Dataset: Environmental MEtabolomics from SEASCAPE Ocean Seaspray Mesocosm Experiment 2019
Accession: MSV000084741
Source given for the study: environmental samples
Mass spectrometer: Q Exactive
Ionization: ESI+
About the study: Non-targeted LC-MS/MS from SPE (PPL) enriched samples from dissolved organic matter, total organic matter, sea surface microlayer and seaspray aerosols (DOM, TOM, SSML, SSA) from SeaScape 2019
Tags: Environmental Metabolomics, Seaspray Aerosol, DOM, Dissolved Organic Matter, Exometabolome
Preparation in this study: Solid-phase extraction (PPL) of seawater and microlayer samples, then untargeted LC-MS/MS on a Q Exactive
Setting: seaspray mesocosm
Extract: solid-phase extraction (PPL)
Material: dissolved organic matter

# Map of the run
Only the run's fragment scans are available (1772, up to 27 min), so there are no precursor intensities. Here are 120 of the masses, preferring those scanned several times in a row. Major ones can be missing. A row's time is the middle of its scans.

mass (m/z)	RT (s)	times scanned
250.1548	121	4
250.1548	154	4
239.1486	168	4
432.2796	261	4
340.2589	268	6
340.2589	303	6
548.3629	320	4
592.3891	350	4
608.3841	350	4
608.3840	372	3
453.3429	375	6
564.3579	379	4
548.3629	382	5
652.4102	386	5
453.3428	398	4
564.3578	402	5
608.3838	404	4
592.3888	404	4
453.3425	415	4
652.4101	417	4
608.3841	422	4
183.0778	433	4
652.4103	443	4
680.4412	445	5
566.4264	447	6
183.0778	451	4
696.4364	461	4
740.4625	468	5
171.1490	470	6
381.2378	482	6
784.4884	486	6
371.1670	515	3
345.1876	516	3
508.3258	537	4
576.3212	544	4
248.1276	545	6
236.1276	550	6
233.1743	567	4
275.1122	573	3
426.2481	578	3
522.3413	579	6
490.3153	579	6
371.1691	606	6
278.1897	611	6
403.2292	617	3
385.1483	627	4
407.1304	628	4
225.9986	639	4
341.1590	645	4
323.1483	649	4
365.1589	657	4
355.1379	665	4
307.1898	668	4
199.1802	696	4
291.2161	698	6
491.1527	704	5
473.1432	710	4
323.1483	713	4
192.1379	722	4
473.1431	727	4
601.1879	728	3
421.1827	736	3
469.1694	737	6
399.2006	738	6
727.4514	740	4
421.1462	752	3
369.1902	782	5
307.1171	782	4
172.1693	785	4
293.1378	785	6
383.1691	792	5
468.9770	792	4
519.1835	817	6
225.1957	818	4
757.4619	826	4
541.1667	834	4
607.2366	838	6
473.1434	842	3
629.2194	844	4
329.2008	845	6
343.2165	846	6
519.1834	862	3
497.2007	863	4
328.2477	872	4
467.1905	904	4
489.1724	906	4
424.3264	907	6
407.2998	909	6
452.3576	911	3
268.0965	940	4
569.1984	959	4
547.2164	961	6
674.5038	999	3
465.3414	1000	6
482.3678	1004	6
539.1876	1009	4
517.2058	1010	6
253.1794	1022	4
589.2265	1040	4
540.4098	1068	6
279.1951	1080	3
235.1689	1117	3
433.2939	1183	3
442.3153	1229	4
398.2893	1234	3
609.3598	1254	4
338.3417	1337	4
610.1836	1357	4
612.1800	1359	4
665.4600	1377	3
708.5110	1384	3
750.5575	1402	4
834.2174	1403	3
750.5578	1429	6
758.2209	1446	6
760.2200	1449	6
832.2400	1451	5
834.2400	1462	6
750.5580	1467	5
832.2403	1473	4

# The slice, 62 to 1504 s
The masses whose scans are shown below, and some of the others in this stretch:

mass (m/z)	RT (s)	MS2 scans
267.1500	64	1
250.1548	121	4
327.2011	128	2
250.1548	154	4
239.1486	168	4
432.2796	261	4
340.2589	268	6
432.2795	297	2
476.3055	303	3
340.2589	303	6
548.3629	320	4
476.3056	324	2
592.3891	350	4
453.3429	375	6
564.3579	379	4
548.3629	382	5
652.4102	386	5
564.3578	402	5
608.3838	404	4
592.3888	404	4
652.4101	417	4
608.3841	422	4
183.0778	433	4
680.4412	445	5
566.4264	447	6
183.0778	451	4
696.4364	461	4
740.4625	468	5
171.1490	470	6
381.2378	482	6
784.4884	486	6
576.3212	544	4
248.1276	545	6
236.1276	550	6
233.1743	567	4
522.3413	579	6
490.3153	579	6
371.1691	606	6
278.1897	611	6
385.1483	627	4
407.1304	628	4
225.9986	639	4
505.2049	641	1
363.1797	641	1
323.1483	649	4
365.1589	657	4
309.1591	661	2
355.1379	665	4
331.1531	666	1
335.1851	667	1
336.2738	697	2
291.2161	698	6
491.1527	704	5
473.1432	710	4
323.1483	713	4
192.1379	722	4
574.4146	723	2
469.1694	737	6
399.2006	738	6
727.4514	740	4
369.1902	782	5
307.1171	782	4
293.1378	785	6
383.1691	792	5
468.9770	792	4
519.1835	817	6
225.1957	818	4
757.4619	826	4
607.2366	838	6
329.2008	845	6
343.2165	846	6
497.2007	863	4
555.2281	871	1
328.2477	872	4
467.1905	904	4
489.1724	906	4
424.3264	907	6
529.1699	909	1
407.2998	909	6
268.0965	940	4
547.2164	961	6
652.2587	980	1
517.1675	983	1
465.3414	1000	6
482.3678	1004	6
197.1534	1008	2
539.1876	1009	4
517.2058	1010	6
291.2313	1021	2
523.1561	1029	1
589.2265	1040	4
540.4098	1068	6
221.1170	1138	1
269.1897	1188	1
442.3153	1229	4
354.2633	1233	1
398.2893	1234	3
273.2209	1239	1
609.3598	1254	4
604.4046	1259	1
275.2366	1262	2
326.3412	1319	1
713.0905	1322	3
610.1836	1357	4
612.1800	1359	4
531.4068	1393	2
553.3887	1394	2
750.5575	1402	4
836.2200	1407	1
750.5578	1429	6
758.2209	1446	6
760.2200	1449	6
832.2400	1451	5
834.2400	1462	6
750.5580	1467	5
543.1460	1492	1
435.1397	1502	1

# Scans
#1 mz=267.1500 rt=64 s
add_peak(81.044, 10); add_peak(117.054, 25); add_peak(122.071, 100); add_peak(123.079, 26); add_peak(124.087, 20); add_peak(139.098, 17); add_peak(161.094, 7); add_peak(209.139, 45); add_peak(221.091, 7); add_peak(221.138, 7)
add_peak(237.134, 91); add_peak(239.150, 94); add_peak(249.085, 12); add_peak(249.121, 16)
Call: Small ions: 81.044 C4H5N2+. No confident formula. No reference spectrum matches.

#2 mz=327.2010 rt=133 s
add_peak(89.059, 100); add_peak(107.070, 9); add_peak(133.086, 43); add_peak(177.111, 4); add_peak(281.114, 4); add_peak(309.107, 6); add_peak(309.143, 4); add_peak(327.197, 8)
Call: Likely heptaethylene glycol, OCCOCCOCCOCCOCCOCCOCCO (C14H30O8, [M+H]+). Confidence 0.90. Likely class: Organooxygen compounds.
Chance of each structure for C14H30O8 [M+H]+: heptaethylene glycol, OCCOCCOCCOCCOCCOCCOCCO: 0.90 | something else: 0.10
Peak assignments: 89.059: C4H9O2+ (*CCOCCO) | 107.070: C4H11O3+ (*OCCOCCO) | 133.086: C6H13O3+ (*CCOCCOCCO) | 327.197: precursor

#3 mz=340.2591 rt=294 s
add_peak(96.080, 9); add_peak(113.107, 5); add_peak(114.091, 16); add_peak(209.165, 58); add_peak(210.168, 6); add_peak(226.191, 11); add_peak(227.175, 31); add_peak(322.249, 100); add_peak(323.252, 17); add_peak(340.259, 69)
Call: Likely O=C1CCCCCNC(=O)CCCCCNC(=O)CCCCCN1 (C18H33N3O3, [M+H]+). Confidence 0.75. Likely class: Lactams.
Chance of each structure for C18H33N3O3 [M+H]+: O=C1CCCCCNC(=O)CCCCCNC(=O)CCCCCN1: 0.75 | something else: 0.25
Peak assignments: 96.080: C6H10N+ | 113.107: C6H13N2+ | 114.091: C6H12NO+ | 209.165: C12H21N2O+ (loss of C6H13NO2) | 226.191: C12H24N3O+ (loss of C6H10O2) | 227.175: C12H23N2O2+ (loss of C6H11NO) | 322.249: C18H32N3O2+ (loss of H2O) | 340.259: precursor

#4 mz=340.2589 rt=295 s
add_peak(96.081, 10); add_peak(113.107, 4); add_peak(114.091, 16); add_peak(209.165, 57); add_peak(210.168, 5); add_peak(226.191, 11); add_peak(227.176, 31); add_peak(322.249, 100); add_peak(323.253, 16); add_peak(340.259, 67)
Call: Likely O=C1CCCCCNC(=O)CCCCCNC(=O)CCCCCN1 (C18H33N3O3, [M+H]+). Confidence 0.75. Likely class: Lactams.
Chance of each structure for C18H33N3O3 [M+H]+: O=C1CCCCCNC(=O)CCCCCNC(=O)CCCCCN1: 0.75 | something else: 0.25
Peak assignments: 96.081: C6H10N+ | 113.107: C6H13N2+ | 114.091: C6H12NO+ | 209.165: C12H21N2O+ (loss of C6H13NO2) | 226.191: C12H24N3O+ (loss of C6H10O2) | 227.176: C12H23N2O2+ (loss of C6H11NO) | 322.249: C18H32N3O2+ (loss of H2O) | 340.259: precursor

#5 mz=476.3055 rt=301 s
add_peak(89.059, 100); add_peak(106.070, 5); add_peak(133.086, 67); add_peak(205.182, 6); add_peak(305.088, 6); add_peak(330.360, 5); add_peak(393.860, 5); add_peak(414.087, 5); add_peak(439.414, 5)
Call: Likely decaethylene glycol, OCCOCCOCCOCCOCCOCCOCCOCCOCCOCCO (C20H42O11, [M+NH4]+). Confidence 0.85. Likely class: Organooxygen compounds.
Chance of each structure for C20H42O11 [M+NH4]+: decaethylene glycol, OCCOCCOCCOCCOCCOCCOCCOCCOCCOCCO: 0.85 | something else: 0.15
Peak assignments: 89.059: C4H9O2+ (*CCOCCO) | 133.086: C6H13O3+ (*CCOCCOCCO)

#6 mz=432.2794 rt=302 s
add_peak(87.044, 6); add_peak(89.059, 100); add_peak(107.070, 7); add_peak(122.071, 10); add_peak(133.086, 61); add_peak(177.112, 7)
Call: Likely Nonaethylene glycol, OCCOCCOCCOCCOCCOCCOCCOCCOCCO (C18H38O10, [M+NH4]+). Confidence 0.86. Likely class: Organooxygen compounds.
Chance of each structure for C18H38O10 [M+NH4]+: Nonaethylene glycol, OCCOCCOCCOCCOCCOCCOCCOCCOCCO: 0.86 | something else: 0.14
Peak assignments: 87.044: C4H7O2+ | 89.059: C4H9O2+ (*CCOCCO) | 107.070: C4H11O3+ (*OCCOCCO) | 133.086: C6H13O3+ (*CCOCCOCCO) | 177.112: C8H17O4+ (*CCOCCOCCOCCO)

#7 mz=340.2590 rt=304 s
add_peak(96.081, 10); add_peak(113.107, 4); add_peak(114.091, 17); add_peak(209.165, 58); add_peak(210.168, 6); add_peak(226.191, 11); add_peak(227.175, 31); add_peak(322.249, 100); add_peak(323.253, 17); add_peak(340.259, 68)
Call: Likely O=C1CCCCCNC(=O)CCCCCNC(=O)CCCCCN1 (C18H33N3O3, [M+H]+). Confidence 0.75. Likely class: Lactams.
Chance of each structure for C18H33N3O3 [M+H]+: O=C1CCCCCNC(=O)CCCCCNC(=O)CCCCCN1: 0.75 | something else: 0.25
Peak assignments: 96.081: C6H10N+ | 113.107: C6H13N2+ | 114.091: C6H12NO+ | 209.165: C12H21N2O+ (loss of C6H13NO2) | 226.191: C12H24N3O+ (loss of C6H10O2) | 227.175: C12H23N2O2+ (loss of C6H11NO) | 322.249: C18H32N3O2+ (loss of H2O) | 340.259: precursor

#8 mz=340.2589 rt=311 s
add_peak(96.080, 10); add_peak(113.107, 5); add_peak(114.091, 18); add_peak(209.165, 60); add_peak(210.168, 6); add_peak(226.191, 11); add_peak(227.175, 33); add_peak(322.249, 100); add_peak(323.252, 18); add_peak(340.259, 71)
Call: Likely O=C1CCCCCNC(=O)CCCCCNC(=O)CCCCCN1 (C18H33N3O3, [M+H]+). Confidence 0.75. Likely class: Lactams.
Chance of each structure for C18H33N3O3 [M+H]+: O=C1CCCCCNC(=O)CCCCCNC(=O)CCCCCN1: 0.75 | something else: 0.25
Peak assignments: 96.080: C6H10N+ | 113.107: C6H13N2+ | 114.091: C6H12NO+ | 209.165: C12H21N2O+ (loss of C6H13NO2) | 226.191: C12H24N3O+ (loss of C6H10O2) | 227.175: C12H23N2O2+ (loss of C6H11NO) | 322.249: C18H32N3O2+ (loss of H2O) | 340.259: precursor

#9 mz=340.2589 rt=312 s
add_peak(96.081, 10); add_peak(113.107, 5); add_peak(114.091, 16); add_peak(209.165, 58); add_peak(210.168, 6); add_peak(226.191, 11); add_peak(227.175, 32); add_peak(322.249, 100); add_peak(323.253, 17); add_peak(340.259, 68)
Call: Likely O=C1CCCCCNC(=O)CCCCCNC(=O)CCCCCN1 (C18H33N3O3, [M+H]+). Confidence 0.75. Likely class: Lactams.
Chance of each structure for C18H33N3O3 [M+H]+: O=C1CCCCCNC(=O)CCCCCNC(=O)CCCCCN1: 0.75 | something else: 0.25
Peak assignments: 96.081: C6H10N+ | 113.107: C6H13N2+ | 114.091: C6H12NO+ | 209.165: C12H21N2O+ (loss of C6H13NO2) | 226.191: C12H24N3O+ (loss of C6H10O2) | 227.175: C12H23N2O2+ (loss of C6H11NO) | 322.249: C18H32N3O2+ (loss of H2O) | 340.259: precursor

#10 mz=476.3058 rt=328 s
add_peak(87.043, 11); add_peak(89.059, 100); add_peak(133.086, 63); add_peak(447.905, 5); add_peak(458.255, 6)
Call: Likely decaethylene glycol, OCCOCCOCCOCCOCCOCCOCCOCCOCCOCCO (C20H42O11, [M+NH4]+). Confidence 0.89.
Chance of each structure for C20H42O11 [M+NH4]+: decaethylene glycol, OCCOCCOCCOCCOCCOCCOCCOCCOCCOCCO: 0.89 | COC(COCCOCCOCCOCCOCCOCCOCCOCCO)OC: 0.05 | something else: 0.06
Peak assignments: 87.043: C4H7O2+ | 89.059: C4H9O2+ (*CCOCCO) | 133.086: C6H13O3+ (*CCOCCOCCO)

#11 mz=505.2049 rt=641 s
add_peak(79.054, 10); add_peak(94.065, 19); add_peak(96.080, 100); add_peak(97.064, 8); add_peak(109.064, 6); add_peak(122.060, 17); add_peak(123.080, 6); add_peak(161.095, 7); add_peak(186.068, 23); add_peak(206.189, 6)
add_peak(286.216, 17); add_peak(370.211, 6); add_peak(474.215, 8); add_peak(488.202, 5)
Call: Small ions: 123.080 C8H11O+, 122.060 C7H8NO+, 109.064 C7H9O+, 97.064 C6H9O+, 96.080 C6H10N+, 94.065 C6H8N+, 79.054 C6H7+. No confident formula. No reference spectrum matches.

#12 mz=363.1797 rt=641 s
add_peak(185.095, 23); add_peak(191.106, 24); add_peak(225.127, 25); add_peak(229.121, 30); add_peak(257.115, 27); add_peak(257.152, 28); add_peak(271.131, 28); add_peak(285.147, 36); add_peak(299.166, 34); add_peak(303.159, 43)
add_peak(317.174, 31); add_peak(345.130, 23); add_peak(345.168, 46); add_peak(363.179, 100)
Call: Ion C20H27O6+, likely [M+H]+ of C20H26O6; structure open. Confidence 0.92.
Peak assignments: 185.095: C13H13O+ (loss of C7H14O5) | 191.106: C12H15O2+ (loss of C8H12O4) | 225.127: C16H17O+ (loss of C4H10O5) | 229.121: C15H17O2+ (loss of C5H10O4) | 257.152: C17H21O2+ (loss of C3H6O4) | 285.147: C18H21O3+ (loss of C2H6O3) | 303.159: C18H23O4+ (loss of C2H4O2) | 317.174: C19H25O4+ (loss of CH2O2) | 345.168: C20H25O5+ (loss of H2O) | 363.179: precursor

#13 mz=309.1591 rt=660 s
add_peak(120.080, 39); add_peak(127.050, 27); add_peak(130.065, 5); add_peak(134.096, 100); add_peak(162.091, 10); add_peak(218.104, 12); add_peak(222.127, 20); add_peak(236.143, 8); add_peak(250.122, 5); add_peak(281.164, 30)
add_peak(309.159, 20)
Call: Ion C19H21N2O2+, likely [M+H]+ of C19H20N2O2; structure open. Confidence 0.99. Likely class: Carboxylic acids and derivatives.
Chance of each structure for C19H20N2O2 [M+H]+: 3,6-dibenzyl-1-methylpiperazine-2,5-dione, CN1C(=O)C(Cc2ccccc2)NC(=O)C1Cc1ccccc1 (in silico): 0.16 | CN1C(=O)C2CC3C=CC=CC3N2C(=O)C1Cc1ccccc1 (in silico): 0.03 | something else: 0.81
Peak assignments: 120.080: C8H10N+ (loss of C11H11NO2) | 127.050: C5H7N2O2+ (loss of C14H14) | 130.065: C9H8N+ (loss of C10H13NO2) | 134.096: C9H12N+ (loss of C10H9NO2) | 162.091: C10H12NO+ (loss of C9H9NO) | 218.104: C12H14N2O2+• | 222.127: C16H16N+ (loss of C3H5NO2) | 236.143: C17H18N+ (loss of C2H3NO2) | 250.122: C17H16NO+ (loss of C2H5NO) | 281.164: C18H21N2O+ (loss of CO) | 309.159: precursor

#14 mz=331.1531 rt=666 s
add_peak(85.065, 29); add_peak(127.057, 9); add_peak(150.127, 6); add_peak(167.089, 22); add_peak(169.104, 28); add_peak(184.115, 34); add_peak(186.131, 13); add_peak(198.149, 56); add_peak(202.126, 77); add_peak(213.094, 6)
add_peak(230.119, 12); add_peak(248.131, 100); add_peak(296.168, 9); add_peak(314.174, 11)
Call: Small ions: 150.127 C10H16N+, 85.065 C5H9O+. No confident formula. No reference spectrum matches.

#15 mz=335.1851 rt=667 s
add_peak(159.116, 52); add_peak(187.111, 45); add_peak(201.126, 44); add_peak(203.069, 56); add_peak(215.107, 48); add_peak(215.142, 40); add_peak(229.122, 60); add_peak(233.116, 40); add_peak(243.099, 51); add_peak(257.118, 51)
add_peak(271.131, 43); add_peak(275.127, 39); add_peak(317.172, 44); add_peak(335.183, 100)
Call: Composition C19H27O5+; not identified further. Confidence 0.99.
Peak assignments: 159.116: C12H15+ (loss of C7H12O5) | 187.111: C13H15O+ (loss of C6H12O4) | 201.126: C14H17O+ (loss of C5H10O4) | 203.069: C12H11O3+ (loss of C7H16O2) | 215.107: C14H15O2+ (loss of C5H12O3) | 215.142: C15H19O+ (loss of C4H8O4) | 229.122: C15H17O2+ (loss of C4H10O3) | 233.116: C14H17O3+ (loss of C5H10O2) | 275.127: C16H19O4+ (loss of C3H8O) | 335.183: precursor

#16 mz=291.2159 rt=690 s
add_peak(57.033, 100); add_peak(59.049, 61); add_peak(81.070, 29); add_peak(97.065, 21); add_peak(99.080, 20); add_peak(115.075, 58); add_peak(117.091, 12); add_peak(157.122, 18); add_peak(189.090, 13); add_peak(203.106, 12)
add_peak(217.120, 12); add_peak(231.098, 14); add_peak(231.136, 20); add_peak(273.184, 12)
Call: Ion C15H31O5+, likely [M+H]+ of C15H30O5; structure open. Confidence 0.92.
Chance of each structure: C=CCOCC(C)OCC(C)OCC(C)OCC(C)O as [M+H]+: 0.24 | 2-[2-[2-(2-prop-2-enoxypropoxy)propoxy]propoxy]propan-1-ol, C=CCOC(C)COC(C)COC(C)COC(C)CO as [M+H]+: 0.08 | PPG (5), CC(O)COC(C)COC(C)COC(C)COC(C)CO as [M+H-H2O]+: 0.04 | something else: 0.64
Peak assignments: 57.033: C3H5O+ | 59.049: C3H7O+ | 81.070: C6H9+ | 97.065: C6H9O+ | 99.080: C6H11O+ (loss of C9H20O4) | 115.075: C6H11O2+ (loss of C9H20O3) | 117.091: C6H13O2+ (loss of C9H18O3) | 157.122: C9H17O2+ (loss of C6H14O3)

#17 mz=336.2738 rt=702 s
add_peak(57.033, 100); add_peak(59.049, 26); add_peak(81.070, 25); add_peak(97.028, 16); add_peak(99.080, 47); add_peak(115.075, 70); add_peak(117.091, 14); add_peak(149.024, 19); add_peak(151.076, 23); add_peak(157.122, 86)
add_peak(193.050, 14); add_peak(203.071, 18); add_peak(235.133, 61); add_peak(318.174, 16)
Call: Ion C17H38NO5+, likely [M+NH4]+ of C17H34O5; structure open. Confidence 0.91.
Peak assignments: 57.033: C3H5O+ | 59.049: C3H7O+ | 81.070: C6H9+ | 97.028: C5H5O2+ | 99.080: C6H11O+ | 115.075: C6H11O2+ | 117.091: C6H13O2+ | 151.076: C9H11O2+ | 157.122: C9H17O2+

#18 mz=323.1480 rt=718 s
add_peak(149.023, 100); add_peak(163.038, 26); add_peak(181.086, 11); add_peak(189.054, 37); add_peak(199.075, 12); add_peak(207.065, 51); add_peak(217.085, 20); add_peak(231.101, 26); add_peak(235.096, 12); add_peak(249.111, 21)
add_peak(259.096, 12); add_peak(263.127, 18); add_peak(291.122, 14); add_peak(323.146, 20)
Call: Ion C17H23O6+, likely [M+H]+ of C17H22O6; structure open. A better scan would help confirm this. Confidence 0.87.
Peak assignments: 149.023: C8H5O3+ (loss of C9H18O3) | 163.038: C9H7O3+ (loss of C8H16O3) | 181.086: C10H13O3+ (loss of C7H10O3) | 189.054: C11H9O3+ (loss of C6H14O3) | 207.065: C11H11O4+ (loss of C6H12O2) | 217.085: C13H13O3+ (loss of C4H10O3) | 231.101: C14H15O3+ (loss of C3H8O3) | 235.096: C13H15O4+ (loss of C4H8O2) | 249.111: C14H17O4+ (loss of C3H6O2) | 259.096: C15H15O4+ | 263.127: C15H19O4+ (loss of C2H4O2) | 291.122: C16H19O5+ (loss of CH4O) | 323.146: precursor

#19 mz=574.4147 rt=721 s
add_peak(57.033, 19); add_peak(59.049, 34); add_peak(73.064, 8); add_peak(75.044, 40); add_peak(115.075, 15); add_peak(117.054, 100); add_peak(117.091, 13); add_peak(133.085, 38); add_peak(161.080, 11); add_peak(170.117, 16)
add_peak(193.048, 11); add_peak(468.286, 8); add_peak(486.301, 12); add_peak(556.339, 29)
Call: Ion C27H60NO11+, likely [M+NH4]+ of C27H56O11; structure open. A better scan would help confirm this. Confidence 0.79.
Peak assignments: 57.033: C3H5O+ | 59.049: C3H7O+ | 73.064: C4H9O+ | 75.044: C3H7O2+ | 115.075: C6H11O2+ | 117.054: C5H9O3+ | 117.091: C6H13O2+ | 133.085: C6H13O3+ | 161.080: C7H13O4+ | 170.117: C9H16NO2+ | 193.048: C10H9O4+

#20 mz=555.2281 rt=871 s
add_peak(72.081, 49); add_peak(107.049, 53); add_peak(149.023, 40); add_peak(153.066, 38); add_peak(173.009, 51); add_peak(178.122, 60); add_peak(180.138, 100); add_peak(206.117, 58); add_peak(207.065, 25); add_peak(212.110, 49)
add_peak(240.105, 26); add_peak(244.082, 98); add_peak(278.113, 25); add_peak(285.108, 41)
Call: Best ion formula, uncertain: C25H39N4O6S2+. Confidence 0.67.
Chance of each structure for C25H38N4O6S2 [M+H]+: CC=C1NC(=O)C2CCSSCCC=CC(CC(=O)NC(C(C)C)C(=O)N2)OC(=O)C(C(C)C)NC1=O: 0.08 | CC=C1NC(=O)C2CSSCCC=CC(CC(=O)NC(C(C)C)C(=O)N2)OC(=O)C(C(C)CC)NC1=O (in silico): 0.04 | something else: 0.88
Peak assignments: 72.081: C4H10N+ | 107.049: C7H7O+ | 149.023: C8H5O3+ | 153.066: C7H9N2O2+ | 173.009: C7H9OS2+ | 178.122: C11H16NO+ | 180.138: C11H18NO+ | 206.117: C12H16NO2+ | 212.110: C11H18NOS+ | 240.105: C12H18NO2S+ | 244.082: C11H18NOS2+ | 278.113: C13H16N3O4+

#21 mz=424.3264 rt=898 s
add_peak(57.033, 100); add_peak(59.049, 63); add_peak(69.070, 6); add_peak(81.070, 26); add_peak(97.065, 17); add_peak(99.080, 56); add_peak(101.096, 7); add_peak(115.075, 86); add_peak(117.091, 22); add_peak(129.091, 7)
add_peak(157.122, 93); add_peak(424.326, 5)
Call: [M+NH4]+ of C21H42O7; best candidate, uncertain: C=CCOCC(C)OCC(C)OCC(C)OCC(C)OCC(C)OCC(C)O. Confidence 0.62. Likely class: Organooxygen compounds.
Chance of each structure for C21H42O7 [M+NH4]+: C=CCOCC(C)OCC(C)OCC(C)OCC(C)OCC(C)OCC(C)O: 0.62 | C=CCOC(C)COC(C)COC(C)COC(C)COC(C)COC(C)CO (in silico): 0.03 | something else: 0.35
Peak assignments: 57.033: C3H5O+ | 59.049: C3H7O+ | 69.070: C5H9+ | 81.070: C6H9+ | 97.065: C6H9O+ | 99.080: C6H11O+ | 101.096: C6H13O+ | 115.075: C6H11O2+ | 117.091: C6H13O2+ | 129.091: C7H13O2+ | 157.122: C9H17O2+ | 424.326: precursor

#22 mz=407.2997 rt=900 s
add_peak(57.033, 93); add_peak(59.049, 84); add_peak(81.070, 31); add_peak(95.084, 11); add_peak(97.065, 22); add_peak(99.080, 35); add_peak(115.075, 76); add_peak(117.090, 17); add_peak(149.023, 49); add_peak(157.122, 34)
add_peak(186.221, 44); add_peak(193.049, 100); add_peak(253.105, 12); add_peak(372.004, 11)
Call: Appears at about the same time as scan 21, and together they fit one molecule, C21H42O7, as [M+NH4]+ there and [M+H]+ here. So this ion is probably C21H43O7+.
Chance of each structure: C=CCOCC(C)OCC(C)OCC(C)OCC(C)OCC(C)OCC(C)O as [M+H]+: 0.49 | PPG (7), CC(O)COC(C)COC(C)COC(C)COC(C)COC(C)COC(C)CO as [M+H-H2O]+: 0.04 | something else: 0.47
Peak assignments: 57.033: C3H5O+ | 59.049: C3H7O+ | 81.070: C6H9+ | 95.084: C7H11+ | 97.065: C6H9O+ | 99.080: C6H11O+ | 115.075: C6H11O2+ | 117.090: C6H13O2+ | 157.122: C9H17O2+

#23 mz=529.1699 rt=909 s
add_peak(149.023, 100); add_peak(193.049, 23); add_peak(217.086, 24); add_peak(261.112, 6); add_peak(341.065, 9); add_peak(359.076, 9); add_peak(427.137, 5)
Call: Best ion formula, uncertain: C27H29O11+. Confidence 0.65.
Peak assignments: 149.023: C8H5O3+ | 193.049: C10H9O4+ | 217.086: C13H13O3+ | 261.112: C15H17O4+ | 341.065: C18H13O7+ (loss of C9H16O4) | 359.076: C18H15O8+ (loss of C9H14O3) | 427.137: C23H23O8+ (loss of C4H6O3)

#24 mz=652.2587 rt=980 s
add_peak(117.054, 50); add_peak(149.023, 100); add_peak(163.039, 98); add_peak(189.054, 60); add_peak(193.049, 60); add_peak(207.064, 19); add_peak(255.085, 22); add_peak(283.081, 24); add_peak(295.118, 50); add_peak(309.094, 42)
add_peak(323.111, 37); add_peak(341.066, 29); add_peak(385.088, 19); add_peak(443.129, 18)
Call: Ion C31H42NO14+, likely [M+NH4]+ of C31H38O14; structure open. Confidence 0.95.
Peak assignments: 117.054: C5H9O3+ | 149.023: C8H5O3+ | 163.039: C9H7O3+ | 189.054: C11H9O3+ | 193.049: C10H9O4+ | 207.064: C11H11O4+ | 255.085: C12H15O6+ | 283.081: C13H15O7+ | 295.118: C15H19O6+ | 323.111: C16H19O7+ | 341.066: C18H13O7+

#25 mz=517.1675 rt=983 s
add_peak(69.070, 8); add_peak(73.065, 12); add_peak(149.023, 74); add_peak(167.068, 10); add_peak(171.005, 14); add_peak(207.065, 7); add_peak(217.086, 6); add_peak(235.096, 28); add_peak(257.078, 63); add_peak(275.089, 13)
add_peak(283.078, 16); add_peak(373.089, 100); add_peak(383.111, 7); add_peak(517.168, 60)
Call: Ion C24H30NaO11+, likely [M+Na]+ of C24H30O11; structure open. Confidence 0.92. Likely class: Carboxylic acids and derivatives.
Peak assignments: 69.070: C5H9+ | 73.065: C4H9O+ | 149.023: C8H5O3+ | 167.068: C7H12NaO3+ | 207.065: C11H11O4+ | 217.086: C13H13O3+ | 235.096: C13H15O4+ | 257.078: C13H14NaO4+ | 275.089: C13H16NaO5+ | 283.078: C11H16NaO7+ | 373.089: C17H18NaO8+ (loss of C7H12O3) | 383.111: C21H19O7+ | 517.168: precursor

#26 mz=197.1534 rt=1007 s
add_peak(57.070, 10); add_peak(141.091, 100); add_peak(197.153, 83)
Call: Composition C12H21O2+; not identified further. Confidence 1.00.
Peak assignments: 57.070: C4H9+ (loss of C8H12O2) | 141.091: C8H13O2+ (loss of C4H8) | 197.153: precursor

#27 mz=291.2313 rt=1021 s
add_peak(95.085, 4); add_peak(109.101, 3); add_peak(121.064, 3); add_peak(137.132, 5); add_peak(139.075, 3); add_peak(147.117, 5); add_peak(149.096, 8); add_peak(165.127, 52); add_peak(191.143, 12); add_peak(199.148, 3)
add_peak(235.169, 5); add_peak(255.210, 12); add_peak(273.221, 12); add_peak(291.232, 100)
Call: Ion C19H31O2+, likely [M+H]+ of C19H30O2; structure open. Confidence 0.89.
Peak assignments: 95.085: C7H11+ (loss of C12H20O2) | 109.101: C8H13+ (loss of C11H18O2) | 121.064: C8H9O+ (loss of C11H22O) | 137.132: C10H17+ (loss of C9H14O2) | 139.075: C8H11O2+ (loss of C11H20) | 147.117: C11H15+ (loss of C8H16O2) | 149.096: C10H13O+ (loss of C9H18O) | 165.127: C11H17O+ (loss of C8H14O) | 191.143: C13H19O+ (loss of C6H12O) | 235.169: C15H23O2+ (loss of C4H8) | 255.210: C19H27+ (loss of 2 H2O) | 273.221: C19H29O+ (loss of H2O) | 291.232: precursor

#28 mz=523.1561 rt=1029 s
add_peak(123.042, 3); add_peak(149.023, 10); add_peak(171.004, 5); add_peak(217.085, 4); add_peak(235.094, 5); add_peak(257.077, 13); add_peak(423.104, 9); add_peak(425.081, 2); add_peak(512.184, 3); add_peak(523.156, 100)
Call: Ion C26H28NaO10+, likely [M+Na]+ of C26H28O10; structure open. Confidence 0.94.
Peak assignments: 123.042: C5H8NaO2+ | 149.023: C8H5O3+ | 217.085: C13H13O3+ | 235.094: C11H16NaO4+ | 257.077: C13H14NaO4+ | 423.104: C21H20NaO8+ (loss of C5H8O2) | 523.156: precursor

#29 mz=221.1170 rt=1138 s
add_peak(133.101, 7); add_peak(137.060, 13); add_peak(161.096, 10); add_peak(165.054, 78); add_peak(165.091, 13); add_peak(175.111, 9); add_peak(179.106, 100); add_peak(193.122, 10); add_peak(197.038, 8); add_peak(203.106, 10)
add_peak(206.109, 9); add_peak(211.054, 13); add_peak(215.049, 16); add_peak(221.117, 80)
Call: Ion C13H17O3+, likely [M+H]+ of C13H16O3; structure open. Confidence 0.76.
Peak assignments: 133.101: C10H13+ (loss of C3H4O3) | 137.060: C8H9O2+ (loss of C5H8O) | 161.096: C11H13O+ (loss of C2H4O2) | 165.054: C9H9O3+ (loss of C4H8) | 165.091: C10H13O2+ (loss of C3H4O) | 175.111: C12H15O+ (loss of CH2O2) | 179.106: C11H15O2+ (loss of C2H2O) | 193.122: C12H17O2+ (loss of CO) | 203.106: C13H15O2+ (loss of H2O) | 221.117: precursor

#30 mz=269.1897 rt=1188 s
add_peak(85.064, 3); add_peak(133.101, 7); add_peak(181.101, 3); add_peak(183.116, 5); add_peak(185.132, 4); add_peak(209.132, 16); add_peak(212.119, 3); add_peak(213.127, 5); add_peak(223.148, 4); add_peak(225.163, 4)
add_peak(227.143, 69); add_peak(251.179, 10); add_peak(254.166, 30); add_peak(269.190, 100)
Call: Composition C19H25O+; not identified further. Confidence 1.00.
Peak assignments: 85.064: C5H9O+ (loss of C14H16) | 133.101: C10H13+ (loss of C9H12O) | 181.101: C14H13+ (loss of C5H12O) | 183.116: C14H15+ (loss of C5H10O) | 185.132: C14H17+ (loss of C5H8O) | 209.132: C16H17+ (loss of C3H8O) | 213.127: C15H17O+ (loss of C4H8) | 223.148: C17H19+ (loss of C2H6O) | 225.163: C17H21+ (loss of C2H4O) | 227.143: C16H19O+ (loss of C3H6) | 251.179: C19H23+ (loss of H2O) | 254.166: C18H22O+• | 269.190: precursor

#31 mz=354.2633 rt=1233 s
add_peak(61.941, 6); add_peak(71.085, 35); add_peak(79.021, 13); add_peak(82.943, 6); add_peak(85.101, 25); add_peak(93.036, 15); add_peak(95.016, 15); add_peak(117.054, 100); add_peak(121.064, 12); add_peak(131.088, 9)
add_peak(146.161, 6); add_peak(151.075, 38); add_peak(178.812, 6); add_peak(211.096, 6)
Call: Composition C20H36NO4+; not identified further. A better scan would help confirm this. Confidence 0.97.
Peak assignments: 71.085: C5H11+ | 85.101: C6H13+ | 117.054: C5H9O3+ | 121.064: C8H9O+ | 151.075: C9H11O2+ | 211.096: C11H15O4+ (loss of C9H21N)

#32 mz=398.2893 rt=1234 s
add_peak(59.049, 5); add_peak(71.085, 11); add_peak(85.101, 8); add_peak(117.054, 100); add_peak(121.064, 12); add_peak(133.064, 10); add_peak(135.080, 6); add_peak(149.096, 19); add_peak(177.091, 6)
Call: Composition C22H40NO5+; not identified further. Confidence 1.00.
Peak assignments: 59.049: C3H7O+ | 71.085: C5H11+ | 85.101: C6H13+ | 117.054: C5H9O3+ | 121.064: C8H9O+ | 133.064: C9H9O+ | 135.080: C9H11O+ | 149.096: C10H13O+ | 177.091: C11H13O2+

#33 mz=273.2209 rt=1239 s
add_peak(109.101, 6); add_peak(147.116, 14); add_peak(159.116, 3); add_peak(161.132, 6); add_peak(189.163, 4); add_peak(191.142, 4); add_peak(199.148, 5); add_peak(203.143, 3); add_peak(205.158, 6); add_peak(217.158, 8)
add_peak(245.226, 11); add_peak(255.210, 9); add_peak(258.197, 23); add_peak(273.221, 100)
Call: Composition C19H29O+; not identified further. Confidence 1.00.
Peak assignments: 109.101: C8H13+ (loss of C11H16O) | 147.116: C11H15+ (loss of C8H14O) | 159.116: C12H15+ (loss of C7H14O) | 161.132: C12H17+ (loss of C7H12O) | 189.163: C14H21+ (loss of C5H8O) | 191.142: C13H19O+ (loss of C6H10) | 199.148: C15H19+ (loss of C4H10O) | 203.143: C14H19O+ (loss of C5H10) | 205.158: C14H21O+ (loss of C5H8) | 217.158: C15H21O+ (loss of C4H8) | 245.226: C18H29+ (loss of CO) | 255.210: C19H27+ (loss of H2O) | 258.197: C18H26O+• | 273.221: precursor

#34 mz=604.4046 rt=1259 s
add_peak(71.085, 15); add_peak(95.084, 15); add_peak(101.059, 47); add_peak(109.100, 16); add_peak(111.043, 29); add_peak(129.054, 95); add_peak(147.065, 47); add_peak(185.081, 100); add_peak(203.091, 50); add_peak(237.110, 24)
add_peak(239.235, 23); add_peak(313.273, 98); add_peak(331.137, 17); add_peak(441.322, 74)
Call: Composition C31H58NO10+; not identified further. Confidence 0.94. Likely class: Glycerolipids.
Peak assignments: 71.085: C5H11+ | 95.084: C7H11+ | 101.059: C5H9O2+ | 109.100: C8H13+ | 111.043: C6H7O2+ | 129.054: C6H9O3+ | 147.065: C6H11O4+ | 185.081: C9H13O4+ | 203.091: C9H15O5+ | 239.235: C16H31O+ | 313.273: C19H37O3+ | 331.137: C15H23O8+ | 441.322: C28H43NO3+•

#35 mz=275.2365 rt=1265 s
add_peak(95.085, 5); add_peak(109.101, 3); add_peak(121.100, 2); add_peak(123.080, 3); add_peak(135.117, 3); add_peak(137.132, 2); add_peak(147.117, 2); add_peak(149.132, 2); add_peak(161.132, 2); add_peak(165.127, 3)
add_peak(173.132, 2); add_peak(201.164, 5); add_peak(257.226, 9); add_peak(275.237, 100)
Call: Composition C19H31O+; not identified further. Confidence 1.00.
Peak assignments: 95.085: C7H11+ (loss of C12H20O) | 109.101: C8H13+ (loss of C11H18O) | 121.100: C9H13+ (loss of C10H18O) | 123.080: C8H11O+ (loss of C11H20) | 135.117: C10H15+ (loss of C9H16O) | 137.132: C10H17+ (loss of C9H14O) | 147.117: C11H15+ (loss of C8H16O) | 149.132: C11H17+ (loss of C8H14O) | 161.132: C12H17+ (loss of C7H14O) | 165.127: C11H17O+ (loss of C8H14) | 173.132: C13H17+ (loss of C6H14O) | 201.164: C15H21+ (loss of C4H10O) | 257.226: C19H29+ (loss of H2O) | 275.237: precursor

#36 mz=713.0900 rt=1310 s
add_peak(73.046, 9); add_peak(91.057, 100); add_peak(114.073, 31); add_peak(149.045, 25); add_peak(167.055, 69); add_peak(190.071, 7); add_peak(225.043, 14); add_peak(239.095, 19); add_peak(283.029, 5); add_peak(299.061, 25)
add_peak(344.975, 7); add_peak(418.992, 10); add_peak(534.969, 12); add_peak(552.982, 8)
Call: Likely siloxane background ion. Confidence 0.95.

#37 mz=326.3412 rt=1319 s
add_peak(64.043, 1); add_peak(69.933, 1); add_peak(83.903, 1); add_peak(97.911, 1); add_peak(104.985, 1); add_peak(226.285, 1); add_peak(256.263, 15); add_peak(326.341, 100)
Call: Ion C21H44NO+, likely [M+H]+ of C21H43NO; structure open. Confidence 0.74.
Chance of each structure for C21H43NO [M+H]+: N-pentan-3-ylhexadecanamide, CCCCCCCCCCCCCCCC(=O)NC(CC)CC: 0.08 | N-(3-methylbutan-2-yl)hexadecanamide, CCCCCCCCCCCCCCCC(=O)NC(C)C(C)C: 0.04 | amylamine-C16:0, CCCCCCCCCCCCCCCC(=O)NCCCCC: 0.03 | something else: 0.85
Peak assignments: 256.263: C16H34NO+ (loss of C5H10) | 326.341: precursor

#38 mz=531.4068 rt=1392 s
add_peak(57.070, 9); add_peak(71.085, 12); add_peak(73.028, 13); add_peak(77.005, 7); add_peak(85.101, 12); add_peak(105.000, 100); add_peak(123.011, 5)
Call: Likely CCCCCCCCCCCCOC(=O)CCSCCC(=O)OCCCCCCC(O)CCCCC or a close isomer (C30H58O5S, [M+H]+). Confidence 0.86. Likely class: Carboxylic acids and derivatives.
Peak assignments: 57.070: C4H9+ | 71.085: C5H11+ | 73.028: C3H5O2+ | 77.005: C2H5OS+ | 85.101: C6H13+ | 105.000: C3H5O2S+ | 123.011: C3H7O3S+

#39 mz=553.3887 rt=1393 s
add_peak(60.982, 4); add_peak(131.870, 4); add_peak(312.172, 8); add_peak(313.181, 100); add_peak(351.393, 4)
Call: Comes out with scan 38, and the two masses fit one molecule, C30H58O5S, as [M+H]+ there and [M+Na]+ here. That would make the ion C30H58NaO5S+.
Chance of each structure for C30H58O5S [M+Na]+: Didodecyl 3,3'-sulphinylbispropionate, CCCCCCCCCCCCOC(=O)CC[S+]([O-])CCC(=O)OCCCCCCCCCCCC: 0.24 | something else: 0.76
Peak assignments: 313.181: C15H30NaO3S+

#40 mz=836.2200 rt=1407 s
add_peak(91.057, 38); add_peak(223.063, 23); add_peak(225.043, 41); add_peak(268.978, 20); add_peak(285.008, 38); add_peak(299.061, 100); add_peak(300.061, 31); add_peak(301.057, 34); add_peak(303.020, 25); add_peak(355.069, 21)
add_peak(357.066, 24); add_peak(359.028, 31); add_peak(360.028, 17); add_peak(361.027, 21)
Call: Likely siloxane background ion. Confidence 0.95.

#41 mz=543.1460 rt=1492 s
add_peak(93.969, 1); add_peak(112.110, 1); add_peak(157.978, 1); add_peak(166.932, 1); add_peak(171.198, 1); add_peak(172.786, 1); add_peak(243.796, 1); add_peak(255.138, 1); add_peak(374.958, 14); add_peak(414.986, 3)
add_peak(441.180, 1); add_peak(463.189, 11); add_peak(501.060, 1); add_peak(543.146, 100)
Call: Precursor loses SO3 to 463.189. No confident formula. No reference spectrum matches.

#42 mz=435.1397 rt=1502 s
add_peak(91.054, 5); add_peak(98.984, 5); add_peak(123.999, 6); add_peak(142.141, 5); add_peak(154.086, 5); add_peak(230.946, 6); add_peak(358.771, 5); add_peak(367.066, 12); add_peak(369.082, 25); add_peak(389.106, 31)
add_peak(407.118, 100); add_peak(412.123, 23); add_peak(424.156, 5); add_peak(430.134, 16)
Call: Small ions: 154.086 C8H12NO2+, 91.054 C7H7+. No confident formula. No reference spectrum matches.

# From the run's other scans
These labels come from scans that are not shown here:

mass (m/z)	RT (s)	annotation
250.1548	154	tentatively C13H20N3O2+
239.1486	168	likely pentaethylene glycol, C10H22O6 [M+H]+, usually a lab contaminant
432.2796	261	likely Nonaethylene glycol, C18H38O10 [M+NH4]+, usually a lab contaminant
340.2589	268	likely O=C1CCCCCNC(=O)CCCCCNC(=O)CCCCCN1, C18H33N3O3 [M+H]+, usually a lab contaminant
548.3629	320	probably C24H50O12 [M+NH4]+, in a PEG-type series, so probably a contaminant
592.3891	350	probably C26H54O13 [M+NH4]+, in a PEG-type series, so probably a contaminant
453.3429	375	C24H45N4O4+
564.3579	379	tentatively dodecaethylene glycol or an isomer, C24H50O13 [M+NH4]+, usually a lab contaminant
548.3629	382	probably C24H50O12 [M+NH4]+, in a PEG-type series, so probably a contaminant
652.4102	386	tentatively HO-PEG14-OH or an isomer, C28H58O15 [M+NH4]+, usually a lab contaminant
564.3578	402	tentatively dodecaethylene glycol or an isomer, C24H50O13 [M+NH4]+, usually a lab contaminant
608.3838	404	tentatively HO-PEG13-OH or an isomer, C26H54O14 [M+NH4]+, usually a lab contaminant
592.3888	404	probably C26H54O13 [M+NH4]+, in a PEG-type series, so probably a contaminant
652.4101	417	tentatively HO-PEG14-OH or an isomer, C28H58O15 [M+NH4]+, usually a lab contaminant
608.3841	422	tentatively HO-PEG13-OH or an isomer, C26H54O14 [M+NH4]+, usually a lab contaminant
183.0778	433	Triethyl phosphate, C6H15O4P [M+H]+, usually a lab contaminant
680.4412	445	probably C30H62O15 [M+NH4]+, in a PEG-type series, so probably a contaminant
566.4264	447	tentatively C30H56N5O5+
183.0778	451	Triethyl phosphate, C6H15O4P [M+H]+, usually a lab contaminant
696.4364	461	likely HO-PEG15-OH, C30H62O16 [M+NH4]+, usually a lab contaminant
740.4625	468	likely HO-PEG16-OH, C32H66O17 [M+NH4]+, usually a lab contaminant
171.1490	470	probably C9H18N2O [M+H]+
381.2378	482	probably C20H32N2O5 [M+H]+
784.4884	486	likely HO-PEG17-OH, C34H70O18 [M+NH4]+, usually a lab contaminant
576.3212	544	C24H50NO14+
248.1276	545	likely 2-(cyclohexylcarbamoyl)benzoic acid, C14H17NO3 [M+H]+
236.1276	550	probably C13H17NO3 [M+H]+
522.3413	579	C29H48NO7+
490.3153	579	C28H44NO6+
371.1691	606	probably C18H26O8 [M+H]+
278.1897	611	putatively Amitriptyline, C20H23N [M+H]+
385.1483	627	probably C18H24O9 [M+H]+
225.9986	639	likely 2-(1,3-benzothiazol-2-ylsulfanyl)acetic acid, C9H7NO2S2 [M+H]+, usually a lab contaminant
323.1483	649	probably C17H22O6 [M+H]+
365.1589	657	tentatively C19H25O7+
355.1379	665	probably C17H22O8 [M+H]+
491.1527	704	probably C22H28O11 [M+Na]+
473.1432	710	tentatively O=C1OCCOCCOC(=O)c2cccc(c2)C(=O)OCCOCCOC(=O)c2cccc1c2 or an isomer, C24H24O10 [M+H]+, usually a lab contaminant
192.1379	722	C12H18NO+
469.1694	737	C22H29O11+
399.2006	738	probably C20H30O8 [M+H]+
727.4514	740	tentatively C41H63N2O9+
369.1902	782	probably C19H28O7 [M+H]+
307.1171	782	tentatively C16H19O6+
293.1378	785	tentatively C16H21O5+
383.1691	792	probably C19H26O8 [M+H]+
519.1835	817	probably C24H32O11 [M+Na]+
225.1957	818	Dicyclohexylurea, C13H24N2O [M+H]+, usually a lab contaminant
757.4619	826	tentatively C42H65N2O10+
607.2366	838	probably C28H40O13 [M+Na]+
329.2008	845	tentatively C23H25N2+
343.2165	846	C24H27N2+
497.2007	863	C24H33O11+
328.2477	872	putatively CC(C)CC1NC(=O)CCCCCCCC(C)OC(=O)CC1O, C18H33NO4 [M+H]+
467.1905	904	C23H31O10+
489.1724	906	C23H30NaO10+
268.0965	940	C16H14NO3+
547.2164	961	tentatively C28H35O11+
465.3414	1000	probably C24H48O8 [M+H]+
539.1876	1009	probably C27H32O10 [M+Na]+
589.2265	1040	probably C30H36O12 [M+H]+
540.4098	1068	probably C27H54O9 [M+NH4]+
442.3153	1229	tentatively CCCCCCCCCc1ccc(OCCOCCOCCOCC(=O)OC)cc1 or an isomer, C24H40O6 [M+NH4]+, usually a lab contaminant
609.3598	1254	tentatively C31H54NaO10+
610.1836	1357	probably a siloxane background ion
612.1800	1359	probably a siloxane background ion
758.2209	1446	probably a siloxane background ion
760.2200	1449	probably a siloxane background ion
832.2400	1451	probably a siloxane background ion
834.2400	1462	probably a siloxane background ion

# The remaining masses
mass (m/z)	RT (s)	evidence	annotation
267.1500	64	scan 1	unassigned
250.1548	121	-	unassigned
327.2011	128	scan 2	likely heptaethylene glycol, C14H30O8 [M+H]+, usually a lab contaminant
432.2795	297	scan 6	likely Nonaethylene glycol, C18H38O10 [M+NH4]+, usually a lab contaminant
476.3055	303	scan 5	likely decaethylene glycol, C20H42O11 [M+NH4]+, usually a lab contaminant
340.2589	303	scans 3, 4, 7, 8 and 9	likely O=C1CCCCCNC(=O)CCCCCNC(=O)CCCCCN1, C18H33N3O3 [M+H]+, usually a lab contaminant
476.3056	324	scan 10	likely decaethylene glycol, C20H42O11 [M+NH4]+, usually a lab contaminant
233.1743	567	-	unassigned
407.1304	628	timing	probably [M+Na]+ of the molecule that gives 385.1483 (C18H24O9)
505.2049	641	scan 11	unassigned
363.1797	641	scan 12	probably C20H26O6 [M+H]+
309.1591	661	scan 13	probably C19H20N2O2 [M+H]+
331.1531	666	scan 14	unassigned
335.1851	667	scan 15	C19H27O5+
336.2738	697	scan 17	probably C17H34O5 [M+NH4]+
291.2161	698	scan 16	probably C15H30O5 [M+H]+
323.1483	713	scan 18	probably C17H22O6 [M+H]+
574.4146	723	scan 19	probably C27H56O11 [M+NH4]+
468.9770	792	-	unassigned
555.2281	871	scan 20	tentatively C25H39N4O6S2+
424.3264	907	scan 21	tentatively C=CCOCC(C)OCC(C)OCC(C)OCC(C)OCC(C)OCC(C)O, C21H42O7 [M+NH4]+, usually a lab contaminant
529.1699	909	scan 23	tentatively C27H29O11+
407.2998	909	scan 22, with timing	probably [M+H]+ of the molecule that gives 424.3264 (tentatively C=CCOCC(C)OCC(C)OCC(C)OCC(C)OCC(C)OCC(C)O), usually a lab contaminant
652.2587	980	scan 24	probably C31H38O14 [M+NH4]+
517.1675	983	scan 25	probably C24H30O11 [M+Na]+
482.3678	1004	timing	probably [M+NH4]+ of the molecule that gives 465.3414 (C24H48O8)
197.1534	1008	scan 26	C12H21O2+
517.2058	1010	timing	probably [M+H]+ of the molecule that gives 539.1876 (C27H32O10)
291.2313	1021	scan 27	probably C19H30O2 [M+H]+
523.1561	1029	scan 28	probably C26H28O10 [M+Na]+
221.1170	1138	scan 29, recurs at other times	probably C13H16O3 [M+H]+ (perhaps background, or a peak's tail)
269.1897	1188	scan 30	C19H25O+
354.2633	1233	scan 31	probably C20H36NO4+, in a PEG-type series, so probably a contaminant
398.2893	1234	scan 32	C22H40NO5+, in a PEG-type series, so probably a contaminant
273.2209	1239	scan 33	C19H29O+
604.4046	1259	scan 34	C31H58NO10+
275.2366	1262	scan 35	C19H31O+
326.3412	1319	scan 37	probably C21H43NO [M+H]+
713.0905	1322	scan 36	probably a siloxane background ion
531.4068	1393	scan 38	likely CCCCCCCCCCCCOC(=O)CCSCCC(=O)OCCCCCCC(O)CCCCC or an isomer, C30H58O5S [M+H]+, usually a lab contaminant
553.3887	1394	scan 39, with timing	probably [M+Na]+ of the molecule that gives 531.4068 (likely CCCCCCCCCCCCOC(=O)CCSCCC(=O)OCCCCCCC(O)CCCCC or an isomer), usually a lab contaminant
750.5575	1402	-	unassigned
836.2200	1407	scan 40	probably a siloxane background ion
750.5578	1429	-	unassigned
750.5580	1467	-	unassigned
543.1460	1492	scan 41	unassigned
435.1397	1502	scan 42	unassigned

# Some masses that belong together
- At 627 s, 2 masses probably come from one molecule, C18H24O9: 385.1483 [M+H]+ and 407.1304 [M+Na]+.
- At 907 s, 2 masses probably come from one molecule, tentatively C=CCOCC(C)OCC(C)OCC(C)OCC(C)OCC(C)OCC(C)O (C21H42O7), usually a lab contaminant: 424.3264 [M+NH4]+ and 407.2998 [M+H]+.
- At 1000 s, 2 masses probably come from one molecule, C24H48O8: 465.3414 [M+H]+ and 482.3678 [M+NH4]+.
- At 1009 s, 2 masses probably come from one molecule, C27H32O10: 539.1876 [M+Na]+ and 517.2058 [M+H]+.
- At 1393 s, 2 masses probably come from one molecule, likely CCCCCCCCCCCCOC(=O)CCSCCC(=O)OCCCCCCC(O)CCCCC or an isomer (C30H58O5S), usually a lab contaminant: 531.4068 [M+H]+ and 553.3887 [M+Na]+.